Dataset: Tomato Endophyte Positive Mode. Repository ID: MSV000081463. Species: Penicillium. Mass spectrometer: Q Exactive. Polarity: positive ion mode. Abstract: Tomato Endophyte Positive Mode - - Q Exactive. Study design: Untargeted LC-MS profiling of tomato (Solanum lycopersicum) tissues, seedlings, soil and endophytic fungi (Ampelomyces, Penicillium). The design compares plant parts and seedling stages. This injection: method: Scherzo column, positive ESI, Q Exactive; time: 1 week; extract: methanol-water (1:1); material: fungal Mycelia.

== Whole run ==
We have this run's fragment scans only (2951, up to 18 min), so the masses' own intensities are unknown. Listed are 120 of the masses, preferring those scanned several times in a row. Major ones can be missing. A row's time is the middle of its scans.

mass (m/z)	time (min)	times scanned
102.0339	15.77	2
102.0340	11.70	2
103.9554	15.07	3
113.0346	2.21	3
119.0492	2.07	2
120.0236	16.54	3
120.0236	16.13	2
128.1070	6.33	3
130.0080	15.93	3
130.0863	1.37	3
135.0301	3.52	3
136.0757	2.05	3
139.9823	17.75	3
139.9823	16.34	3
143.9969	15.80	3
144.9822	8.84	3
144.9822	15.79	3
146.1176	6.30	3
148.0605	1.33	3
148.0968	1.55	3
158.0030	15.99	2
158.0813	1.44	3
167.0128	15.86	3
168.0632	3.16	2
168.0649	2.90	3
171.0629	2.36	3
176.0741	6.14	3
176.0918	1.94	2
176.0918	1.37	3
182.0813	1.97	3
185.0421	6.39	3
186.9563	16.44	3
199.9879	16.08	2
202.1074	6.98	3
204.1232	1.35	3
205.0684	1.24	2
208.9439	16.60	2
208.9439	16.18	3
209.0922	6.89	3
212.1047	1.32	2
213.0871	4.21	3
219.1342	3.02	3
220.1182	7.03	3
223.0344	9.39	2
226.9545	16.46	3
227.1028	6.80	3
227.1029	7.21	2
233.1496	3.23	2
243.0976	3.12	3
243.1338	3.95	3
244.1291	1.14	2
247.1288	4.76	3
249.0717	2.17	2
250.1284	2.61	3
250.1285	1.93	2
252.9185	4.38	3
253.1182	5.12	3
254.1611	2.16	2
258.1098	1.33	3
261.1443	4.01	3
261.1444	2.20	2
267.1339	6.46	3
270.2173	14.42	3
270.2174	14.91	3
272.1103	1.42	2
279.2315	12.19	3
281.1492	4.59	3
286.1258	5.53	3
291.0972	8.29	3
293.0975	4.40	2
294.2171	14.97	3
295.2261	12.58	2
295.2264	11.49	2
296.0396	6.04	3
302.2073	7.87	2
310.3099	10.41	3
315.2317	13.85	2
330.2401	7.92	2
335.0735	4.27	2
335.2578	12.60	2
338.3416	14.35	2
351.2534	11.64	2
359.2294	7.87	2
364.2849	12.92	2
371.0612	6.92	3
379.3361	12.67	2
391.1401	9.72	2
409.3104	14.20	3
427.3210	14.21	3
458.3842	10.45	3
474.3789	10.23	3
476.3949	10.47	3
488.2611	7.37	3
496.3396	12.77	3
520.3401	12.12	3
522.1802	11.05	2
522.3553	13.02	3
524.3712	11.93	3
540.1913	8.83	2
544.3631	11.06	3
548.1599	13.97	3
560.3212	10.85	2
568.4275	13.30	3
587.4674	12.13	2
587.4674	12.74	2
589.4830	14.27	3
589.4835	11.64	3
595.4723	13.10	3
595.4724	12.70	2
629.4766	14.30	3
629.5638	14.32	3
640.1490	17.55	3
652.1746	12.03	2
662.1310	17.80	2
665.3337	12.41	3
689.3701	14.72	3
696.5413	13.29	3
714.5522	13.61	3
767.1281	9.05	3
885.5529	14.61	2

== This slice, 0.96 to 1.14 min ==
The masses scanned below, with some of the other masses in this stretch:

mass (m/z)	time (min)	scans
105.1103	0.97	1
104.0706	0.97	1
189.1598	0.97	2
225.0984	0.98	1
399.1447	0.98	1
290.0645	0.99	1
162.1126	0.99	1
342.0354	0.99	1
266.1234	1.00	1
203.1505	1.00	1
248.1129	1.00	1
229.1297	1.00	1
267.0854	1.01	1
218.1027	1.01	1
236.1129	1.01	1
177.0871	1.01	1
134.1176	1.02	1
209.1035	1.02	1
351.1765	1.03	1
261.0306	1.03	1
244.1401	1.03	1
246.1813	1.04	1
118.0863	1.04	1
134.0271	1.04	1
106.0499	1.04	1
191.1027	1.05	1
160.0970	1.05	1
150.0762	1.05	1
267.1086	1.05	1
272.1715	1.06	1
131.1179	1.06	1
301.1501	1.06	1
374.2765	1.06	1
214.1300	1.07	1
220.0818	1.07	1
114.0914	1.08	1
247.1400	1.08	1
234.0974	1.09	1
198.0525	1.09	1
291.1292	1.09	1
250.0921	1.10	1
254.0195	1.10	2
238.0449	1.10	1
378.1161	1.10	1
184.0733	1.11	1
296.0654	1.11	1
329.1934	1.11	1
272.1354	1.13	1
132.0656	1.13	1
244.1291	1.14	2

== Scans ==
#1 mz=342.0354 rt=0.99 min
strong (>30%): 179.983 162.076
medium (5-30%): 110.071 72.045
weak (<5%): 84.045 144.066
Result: Mass differences fit C6H10O5 to 179.983. Fragments with one fitting formula: 162.076 C6H12NO4+, 110.071 C5H8N3+, 72.045 C3H6NO+. No formula scored well. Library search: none.

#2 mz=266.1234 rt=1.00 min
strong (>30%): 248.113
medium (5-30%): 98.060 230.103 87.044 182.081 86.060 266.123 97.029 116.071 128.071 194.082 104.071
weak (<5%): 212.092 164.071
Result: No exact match. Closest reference: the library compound, O=CC(NCC(O)CO)C(O)C(O)C(O)CO ([M+H]+ 254.1234), shifted by +12.0000 (+C). Ion C10H20NO7+, neutral C10H19NO7. The scaffold is a hypothesis.
Fragment ions: 266.123 C10H20NO7+ (precursor); 248.113 C10H18NO6+; 230.103 C10H16NO5+; 212.092 C10H14NO4+; 194.082 C10H12NO3+; 182.081 C9H12NO3+; 164.071 C9H10NO2+; 128.071 C6H10NO2+; 116.071 C5H10NO2+; 104.071 C4H10NO2+; 98.060 C5H8NO+; 97.029 C5H5O2+; 86.060 C4H8NO+

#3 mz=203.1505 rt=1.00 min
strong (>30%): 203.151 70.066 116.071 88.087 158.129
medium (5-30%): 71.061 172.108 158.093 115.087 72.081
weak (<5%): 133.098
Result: [M+H]+ of C8H18N4O2; best candidate, uncertain: Symmetric dimethylarginine, CN=C(NC)NCCCC(N)C(=O)O. Class: Carboxylic acids and derivatives.
Fragment ions: 203.151 C8H19N4O2+ (precursor); 172.108 C7H14N3O2+; 158.129 C7H16N3O+; 158.093 C6H12N3O2+; 133.098 C5H13N2O2+; 116.071 C5H10NO2+; 115.087 C5H11N2O+; 88.087 C3H10N3+; 72.081 C4H10N+; 71.061 C3H7N2+; 70.066 C4H8N+
Ranked candidates for C8H18N4O2 [M+H]+: Symmetric dimethylarginine, CN=C(NC)NCCCC(N)C(=O)O, p=0.53; N,N-dimethylarginine, [H]N=C(NCCCC(N)C(=O)O)N(C)C, p=0.12; not listed, p=0.35

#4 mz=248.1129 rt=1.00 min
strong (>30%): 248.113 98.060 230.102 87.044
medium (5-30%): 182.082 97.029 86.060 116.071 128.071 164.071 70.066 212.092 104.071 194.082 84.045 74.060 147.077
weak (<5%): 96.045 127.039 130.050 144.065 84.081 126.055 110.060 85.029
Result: Appears at about the same time as scan 2, and the two masses fit one molecule, C10H19NO7, as [M+H]+ there and [M+H-H2O]+ here. The ion is then C10H18NO6+.
Fragment ions: 248.113 C10H18NO6+ (precursor); 230.102 C10H16NO5+; 212.092 C10H14NO4+; 194.082 C10H12NO3+; 182.082 C9H12NO3+; 164.071 C9H10NO2+; 144.065 C6H10NO3+; 130.050 C5H8NO3+; 128.071 C6H10NO2+; 127.039 C6H7O3+; 126.055 C6H8NO2+; 116.071 C5H10NO2+; 110.060 C6H8NO+; 104.071 C4H10NO2+; 98.060 C5H8NO+; 97.029 C5H5O2+; 96.045 C5H6NO+; 87.044 C4H7O2+; 86.060 C4H8NO+; 85.029 C4H5O2+; 84.081 C5H10N+; 84.045 C4H6NO+; 74.060 C3H8NO+; 70.066 C4H8N+

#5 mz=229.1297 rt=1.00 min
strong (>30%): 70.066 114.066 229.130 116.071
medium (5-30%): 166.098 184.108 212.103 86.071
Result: N(delta)-(5-Methyl-4-oxo-2-imidazolin-2-yl)ornithine, C9H16N4O3, [M+H]+, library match (level 2). SMILES CC1N=C(NCCCC(N)C(=O)O)NC1=O Alternative with the same formula: Cc1[nH]c(NCCCC(N)C(=O)O)nc1O. (Organic acids and derivatives > Carboxylic acids and derivatives).
Fragment ions: 229.130 C9H17N4O3+ (precursor); 212.103 C9H14N3O3+; 184.108 C8H14N3O2+; 166.098 C8H12N3O+; 116.071 C5H10NO2+; 114.066 C4H8N3O+; 86.071 C3H8N3+; 70.066 C4H8N+

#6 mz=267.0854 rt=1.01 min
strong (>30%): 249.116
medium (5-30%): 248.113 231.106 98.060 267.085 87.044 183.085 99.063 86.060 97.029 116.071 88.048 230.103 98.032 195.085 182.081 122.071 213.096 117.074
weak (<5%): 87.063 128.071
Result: Elutes with scan 5, and together they fit one molecule, C9H16N4O3, as [M+H]+ there and [M+K]+ here. The ion is then C9H16KN4O3+.

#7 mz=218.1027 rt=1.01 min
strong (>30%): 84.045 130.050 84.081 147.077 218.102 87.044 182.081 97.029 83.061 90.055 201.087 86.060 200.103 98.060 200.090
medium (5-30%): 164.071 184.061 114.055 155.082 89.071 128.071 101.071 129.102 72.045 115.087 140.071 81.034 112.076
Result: Ion formula probably C9H16NO5+.
Fragment ions: 218.102 C9H16NO5+ (precursor); 184.061 C8H10NO4+; 182.081 C9H12NO3+; 164.071 C9H10NO2+; 140.071 C7H10NO2+; 130.050 C5H8NO3+; 128.071 C6H10NO2+; 114.055 C5H8NO2+; 112.076 C6H10NO+; 98.060 C5H8NO+; 97.029 C5H5O2+; 90.055 C3H8NO2+; 87.044 C4H7O2+; 86.060 C4H8NO+; 84.081 C5H10N+; 84.045 C4H6NO+; 81.034 C5H5O+; 72.045 C3H6NO+

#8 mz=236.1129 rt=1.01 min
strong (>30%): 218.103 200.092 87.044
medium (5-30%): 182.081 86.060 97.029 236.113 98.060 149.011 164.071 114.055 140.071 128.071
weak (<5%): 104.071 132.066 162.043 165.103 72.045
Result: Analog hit: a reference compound | CC(CO)NC(C=O)C(O)C(O)C(O)CO | [M+H]+ | delta -2.0157 | -H2. Likely C9H17NO6, observed as [M+H]+. The link is tentative.
Fragment ions: 236.113 C9H18NO6+ (precursor); 218.103 C9H16NO5+; 200.092 C9H14NO4+; 182.081 C9H12NO3+; 164.071 C9H10NO2+; 140.071 C7H10NO2+; 128.071 C6H10NO2+; 114.055 C5H8NO2+; 98.060 C5H8NO+; 97.029 C5H5O2+; 86.060 C4H8NO+; 72.045 C3H6NO+

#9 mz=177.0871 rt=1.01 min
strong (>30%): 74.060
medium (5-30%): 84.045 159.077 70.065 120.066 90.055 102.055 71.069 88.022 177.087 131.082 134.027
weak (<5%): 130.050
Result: [M+H]+ of C6H12N2O4; a weak lead is Glycyl-dl-threonine, CC(O)C(NC(=O)CN)C(=O)O or something close to it. Class: Carboxylic acids and derivatives.
Fragment ions: 177.087 C6H13N2O4+ (precursor); 159.077 C6H11N2O3+; 131.082 C5H11N2O2+; 130.050 C5H8NO3+; 120.066 C4H10NO3+; 102.055 C4H8NO2+; 90.055 C3H8NO2+; 84.045 C4H6NO+; 74.060 C3H8NO+; 70.065 C4H8N+

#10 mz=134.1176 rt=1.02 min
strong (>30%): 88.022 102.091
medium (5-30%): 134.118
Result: Ion C6H16NO2+, likely [M+H]+ of C6H15NO2; structure open. Much of the strong signal is not assigned to this ion.

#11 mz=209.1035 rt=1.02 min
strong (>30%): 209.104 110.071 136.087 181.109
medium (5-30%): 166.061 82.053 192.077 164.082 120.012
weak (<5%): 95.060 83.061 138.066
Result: Ion formula C9H13N4O2+; adduct and structure open. Class: Carboxylic acids and derivatives.
Fragment ions: 209.104 C9H13N4O2+ (precursor); 192.077 C9H10N3O2+; 181.109 C8H13N4O+; 166.061 C7H8N3O2+; 164.082 C8H10N3O+; 138.066 C6H8N3O+; 136.087 C7H10N3+; 110.071 C5H8N3+; 95.060 C5H7N2+; 83.061 C4H7N2+

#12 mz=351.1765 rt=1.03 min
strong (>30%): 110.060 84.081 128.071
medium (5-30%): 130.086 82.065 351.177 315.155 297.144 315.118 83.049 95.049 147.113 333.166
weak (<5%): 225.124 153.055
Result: Ion C14H27N2O8+, likely [M+H]+ of C14H26N2O8; structure open.
Fragment ions: 351.177 C14H27N2O8+ (precursor); 333.166 C14H25N2O7+; 315.155 C14H23N2O6+; 297.144 C14H21N2O5+; 225.124 C11H17N2O3+; 153.055 C8H9O3+; 147.113 C6H15N2O2+; 130.086 C6H12NO2+; 128.071 C6H10NO2+; 110.060 C6H8NO+; 95.049 C6H7O+; 84.081 C5H10N+; 83.049 C5H7O+; 82.065 C5H8N+

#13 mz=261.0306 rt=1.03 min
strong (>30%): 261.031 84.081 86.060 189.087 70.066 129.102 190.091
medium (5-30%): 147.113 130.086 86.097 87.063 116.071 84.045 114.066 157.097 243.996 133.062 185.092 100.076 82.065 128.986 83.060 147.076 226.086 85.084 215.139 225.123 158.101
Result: Fragments with one fitting formula: 114.066 C4H8N3O+, 86.060 C4H8NO+, 84.045 C4H6NO+, 83.060 C4H7N2+, 82.065 C5H8N+, 70.066 C4H8N+. Possible markers: 84.045 (glutamate or glutamine fragment), 70.066 (proline immonium). No formula scored well. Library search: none.

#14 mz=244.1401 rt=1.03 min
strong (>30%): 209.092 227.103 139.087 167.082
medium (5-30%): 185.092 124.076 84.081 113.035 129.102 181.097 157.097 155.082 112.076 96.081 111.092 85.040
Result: Ion C9H18N5O3+, likely [M+H]+ of C9H17N5O3; structure open. This scan alone may not settle the call.
Fragment ions: 185.092 C8H13N2O3+; 167.082 C8H11N2O2+; 157.097 C7H13N2O2+; 155.082 C7H11N2O2+; 139.087 C7H11N2O+; 129.102 C6H13N2O+; 124.076 C7H10NO+; 113.035 C4H5N2O2+; 112.076 C6H10NO+; 111.092 C6H11N2+; 96.081 C6H10N+; 85.040 C3H5N2O+; 84.081 C5H10N+

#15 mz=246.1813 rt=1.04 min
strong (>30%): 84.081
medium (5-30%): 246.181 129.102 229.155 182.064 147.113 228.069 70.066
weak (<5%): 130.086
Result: Ion C11H24N3O3+, likely [M+H]+ of C11H23N3O3; structure open. Class: Carboxylic acids and derivatives.
Fragment ions: 246.181 C11H24N3O3+ (precursor); 229.155 C11H21N2O3+; 147.113 C6H15N2O2+; 130.086 C6H12NO2+; 129.102 C6H13N2O+; 84.081 C5H10N+; 70.066 C4H8N+

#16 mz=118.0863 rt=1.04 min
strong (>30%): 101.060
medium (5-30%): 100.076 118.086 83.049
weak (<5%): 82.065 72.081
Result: Ion formula C5H12NO2+; adduct and structure open.
Fragment ions: 118.086 C5H12NO2+ (precursor); 101.060 C5H9O2+; 100.076 C5H10NO+; 83.049 C5H7O+; 82.065 C5H8N+; 72.081 C4H10N+

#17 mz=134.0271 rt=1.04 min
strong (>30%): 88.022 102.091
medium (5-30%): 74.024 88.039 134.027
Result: Likely Thiazolidine-4-carboxylic acid, O=C(O)C1CSCN1 (C4H7NO2S, [M+H]+). Class: Carboxylic acids and derivatives.
Fragment ions: 134.027 C4H8NO2S+ (precursor); 88.039 C3H6NO2+; 88.022 C3H6NS+; 74.024 C2H4NO2+
Ranked candidates for C4H7NO2S [M+H]+: Thiazolidine-4-carboxylic acid, O=C(O)C1CSCN1, p=0.83; 3,4-dihydro-2H-1,3-thiazole-1-carboxylic acid, O=C(O)S1=CCNC1, p=0.04; not listed, p=0.13

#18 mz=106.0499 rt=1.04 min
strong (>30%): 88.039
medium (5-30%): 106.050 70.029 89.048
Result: Likely SERINE, NC(CO)C(=O)O (C3H7NO3, [M+H]+). Class: Carboxylic acids and derivatives.
Fragment ions: 106.050 C3H8NO3+ (precursor); 88.039 C3H6NO2+; 70.029 C3H4NO+
Ranked candidates for C3H7NO3 [M+H]+: SERINE, NC(CO)C(=O)O, p=0.75; Isoserine, NCC(O)C(=O)O, p=0.03; not listed, p=0.22

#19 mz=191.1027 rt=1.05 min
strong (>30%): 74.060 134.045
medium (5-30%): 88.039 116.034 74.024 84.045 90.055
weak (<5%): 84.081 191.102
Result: Ion C7H15N2O4+, likely [M+H]+ of C7H14N2O4; structure open. Class: Carboxylic acids and derivatives.
Fragment ions: 191.102 C7H15N2O4+ (precursor); 134.045 C4H8NO4+; 116.034 C4H6NO3+; 90.055 C3H8NO2+; 88.039 C3H6NO2+; 84.081 C5H10N+; 84.045 C4H6NO+; 74.060 C3H8NO+; 74.024 C2H4NO2+
Ranked candidates for C7H14N2O4 [M+H]+: H-thr-ala-oh, CC(NC(=O)C(N)C(C)O)C(=O)O, p=0.41; alanyl-threonine, CC(N)C(=O)NC(C(=O)O)C(C)O, p=0.08; not listed, p=0.51

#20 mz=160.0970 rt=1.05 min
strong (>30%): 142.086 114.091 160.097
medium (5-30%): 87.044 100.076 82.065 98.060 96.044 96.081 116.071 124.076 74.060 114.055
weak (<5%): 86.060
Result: Ion C7H14NO3+, likely [M+H]+ of C7H13NO3; structure open.
Fragment ions: 160.097 C7H14NO3+ (precursor); 142.086 C7H12NO2+; 124.076 C7H10NO+; 116.071 C5H10NO2+; 114.091 C6H12NO+; 114.055 C5H8NO2+; 100.076 C5H10NO+; 98.060 C5H8NO+; 96.081 C6H10N+; 96.044 C5H6NO+; 87.044 C4H7O2+; 86.060 C4H8NO+; 82.065 C5H8N+; 74.060 C3H8NO+

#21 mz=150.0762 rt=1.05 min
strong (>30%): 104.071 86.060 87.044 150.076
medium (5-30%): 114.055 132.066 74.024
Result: [M+H]+ of C5H11NO4; best candidate, uncertain: NC(CC(O)CO)C(=O)O. Class: Carboxylic acids and derivatives.
Fragment ions: 150.076 C5H12NO4+ (precursor); 132.066 C5H10NO3+; 114.055 C5H8NO2+; 104.071 C4H10NO2+; 87.044 C4H7O2+; 86.060 C4H8NO+; 74.024 C2H4NO2+
Ranked candidates for C5H11NO4 [M+H]+: NC(CC(O)CO)C(=O)O, p=0.65; 2-amino-4,4-dihydroxy-3-methylbutanoic acid, CC(C(O)O)C(N)C(=O)O, p=0.06; not listed, p=0.29

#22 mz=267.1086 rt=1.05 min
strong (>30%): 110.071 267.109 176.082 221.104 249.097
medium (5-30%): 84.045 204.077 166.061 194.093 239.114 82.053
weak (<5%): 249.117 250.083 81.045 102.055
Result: [M+H]+ of C11H14N4O4; a weak lead is O=C1CCC(C(=O)NC(Cc2cnc[nH]2)C(=O)O)N1 or something close to it. Class: Carboxylic acids and derivatives.
Fragment ions: 267.109 C11H15N4O4+ (precursor); 250.083 C11H12N3O4+; 239.114 C10H15N4O3+; 221.104 C10H13N4O2+; 204.077 C10H10N3O2+; 194.093 C9H12N3O2+; 176.082 C9H10N3O+; 166.061 C7H8N3O2+; 110.071 C5H8N3+; 102.055 C4H8NO2+; 84.045 C4H6NO+; 81.045 C4H5N2+

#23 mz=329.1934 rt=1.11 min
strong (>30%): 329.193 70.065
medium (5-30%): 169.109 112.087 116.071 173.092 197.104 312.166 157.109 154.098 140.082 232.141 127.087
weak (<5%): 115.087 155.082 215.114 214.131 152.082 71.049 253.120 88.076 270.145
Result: [M+H]+ of C13H24N6O4; a weak lead is Arg-Gly-Pro, NC(N)=NCCCC(N)C(=O)NCC(=O)N1CCCC1C(=O)O or something close to it. Class: Polypeptides.
Fragment ions: 329.193 C13H25N6O4+ (precursor); 312.166 C13H22N5O4+; 270.145 C12H20N3O4+; 232.141 C8H18N5O3+; 215.114 C8H15N4O3+; 214.131 C8H16N5O2+; 197.104 C8H13N4O2+; 173.092 C7H13N2O3+; 169.109 C7H13N4O+; 157.109 C6H13N4O+; 155.082 C7H11N2O2+; 154.098 C7H12N3O+; 152.082 C7H10N3O+; 140.082 C6H10N3O+; 127.087 C6H11N2O+; 116.071 C5H10NO2+; 115.087 C5H11N2O+; 112.087 C5H10N3+; 88.076 C4H10NO+; 71.049 C4H7O+; 70.065 C4H8N+

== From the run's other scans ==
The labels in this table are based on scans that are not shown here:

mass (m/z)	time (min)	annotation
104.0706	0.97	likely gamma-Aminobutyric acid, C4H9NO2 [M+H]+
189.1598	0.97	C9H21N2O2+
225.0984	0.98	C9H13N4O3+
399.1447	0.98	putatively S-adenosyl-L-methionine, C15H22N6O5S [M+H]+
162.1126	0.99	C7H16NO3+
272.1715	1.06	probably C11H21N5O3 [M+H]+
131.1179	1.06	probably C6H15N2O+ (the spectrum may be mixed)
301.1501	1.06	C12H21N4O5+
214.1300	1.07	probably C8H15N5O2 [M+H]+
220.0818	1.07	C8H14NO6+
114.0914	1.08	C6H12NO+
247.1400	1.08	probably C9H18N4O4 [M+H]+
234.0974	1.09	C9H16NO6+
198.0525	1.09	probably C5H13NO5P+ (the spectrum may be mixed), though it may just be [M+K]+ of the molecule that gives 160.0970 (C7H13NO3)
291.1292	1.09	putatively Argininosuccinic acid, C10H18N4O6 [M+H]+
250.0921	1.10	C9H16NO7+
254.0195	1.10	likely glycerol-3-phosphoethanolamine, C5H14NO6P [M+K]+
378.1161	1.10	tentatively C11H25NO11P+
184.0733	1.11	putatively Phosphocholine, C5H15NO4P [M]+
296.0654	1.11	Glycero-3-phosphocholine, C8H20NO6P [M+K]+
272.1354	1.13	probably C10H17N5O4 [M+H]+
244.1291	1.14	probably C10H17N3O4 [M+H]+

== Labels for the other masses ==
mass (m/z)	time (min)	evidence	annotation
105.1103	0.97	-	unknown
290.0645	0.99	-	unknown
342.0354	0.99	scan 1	unknown
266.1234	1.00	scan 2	probably C10H19NO7 [M+H]+
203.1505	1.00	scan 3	tentatively Symmetric dimethylarginine, C8H18N4O2 [M+H]+
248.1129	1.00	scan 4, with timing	probably [M+H-H2O]+ of the molecule that gives 266.1234 (C10H19NO7)
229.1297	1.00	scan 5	putatively N(delta)-(5-Methyl-4-oxo-2-imidazolin-2-yl)ornithine or an isomer, C9H16N4O3 [M+H]+
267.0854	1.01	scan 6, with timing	probably [M+K]+ of the molecule that gives 229.1297 (C9H16N4O3)
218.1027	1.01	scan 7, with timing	probably [M+H-H2O]+ of the molecule that gives 236.1129 (C9H17NO6)
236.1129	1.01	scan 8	probably C9H17NO6 [M+H]+
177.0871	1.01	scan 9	tentatively Glycyl-dl-threonine or an isomer, C6H12N2O4 [M+H]+
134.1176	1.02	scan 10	probably C6H15NO2 [M+H]+ (the spectrum may be mixed)
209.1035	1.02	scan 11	C9H13N4O2+
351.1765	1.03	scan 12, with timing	probably C14H26N2O8 [M+H]+, though it may just be [M+Na]+ of the molecule that gives 329.1934 (tentatively Arg-Gly-Pro or an isomer)
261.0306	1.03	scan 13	unknown
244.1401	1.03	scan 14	probably C9H17N5O3 [M+H]+
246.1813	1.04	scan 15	probably C11H23N3O3 [M+H]+
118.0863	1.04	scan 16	C5H12NO2+
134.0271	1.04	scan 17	likely Thiazolidine-4-carboxylic acid, C4H7NO2S [M+H]+
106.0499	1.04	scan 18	likely SERINE, C3H7NO3 [M+H]+
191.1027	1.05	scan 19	probably C7H14N2O4 [M+H]+
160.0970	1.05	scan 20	probably C7H13NO3 [M+H]+
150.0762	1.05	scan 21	tentatively NC(CC(O)CO)C(=O)O, C5H11NO4 [M+H]+
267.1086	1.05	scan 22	tentatively O=C1CCC(C(=O)NC(Cc2cnc[nH]2)C(=O)O)N1 or an isomer, C11H14N4O4 [M+H]+
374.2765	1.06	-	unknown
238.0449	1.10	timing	probably [M+Na]+ of the molecule that gives 254.0195 (likely glycerol-3-phosphoethanolamine)
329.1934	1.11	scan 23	tentatively Arg-Gly-Pro or an isomer, C13H24N6O4 [M+H]+
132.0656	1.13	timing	probably [M+H-H2O]+ of the molecule that gives 150.0762 (tentatively NC(CC(O)CO)C(=O)O)

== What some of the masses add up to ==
- At 1.00 min, 2 masses probably come from one molecule, C10H19NO7: 266.1234 [M+H]+ and 248.1129 [M+H-H2O]+.
- At 1.00 min, 2 masses probably come from one molecule, putatively N(delta)-(5-Methyl-4-oxo-2-imidazolin-2-yl)ornithine or an isomer (C9H16N4O3): 229.1297 [M+H]+ and 267.0854 [M+K]+.
- At 1.01 min, 2 masses probably come from one molecule, C9H17NO6: 236.1129 [M+H]+ and 218.1027 [M+H-H2O]+.
- At 1.05 min, 2 masses probably come from one molecule, tentatively NC(CC(O)CO)C(=O)O (C5H11NO4): 150.0762 [M+H]+ and 132.0656 [M+H-H2O]+.
- At 1.10 min, 2 masses probably come from one molecule, likely glycerol-3-phosphoethanolamine (C5H14NO6P): 254.0195 [M+K]+ and 238.0449 [M+Na]+.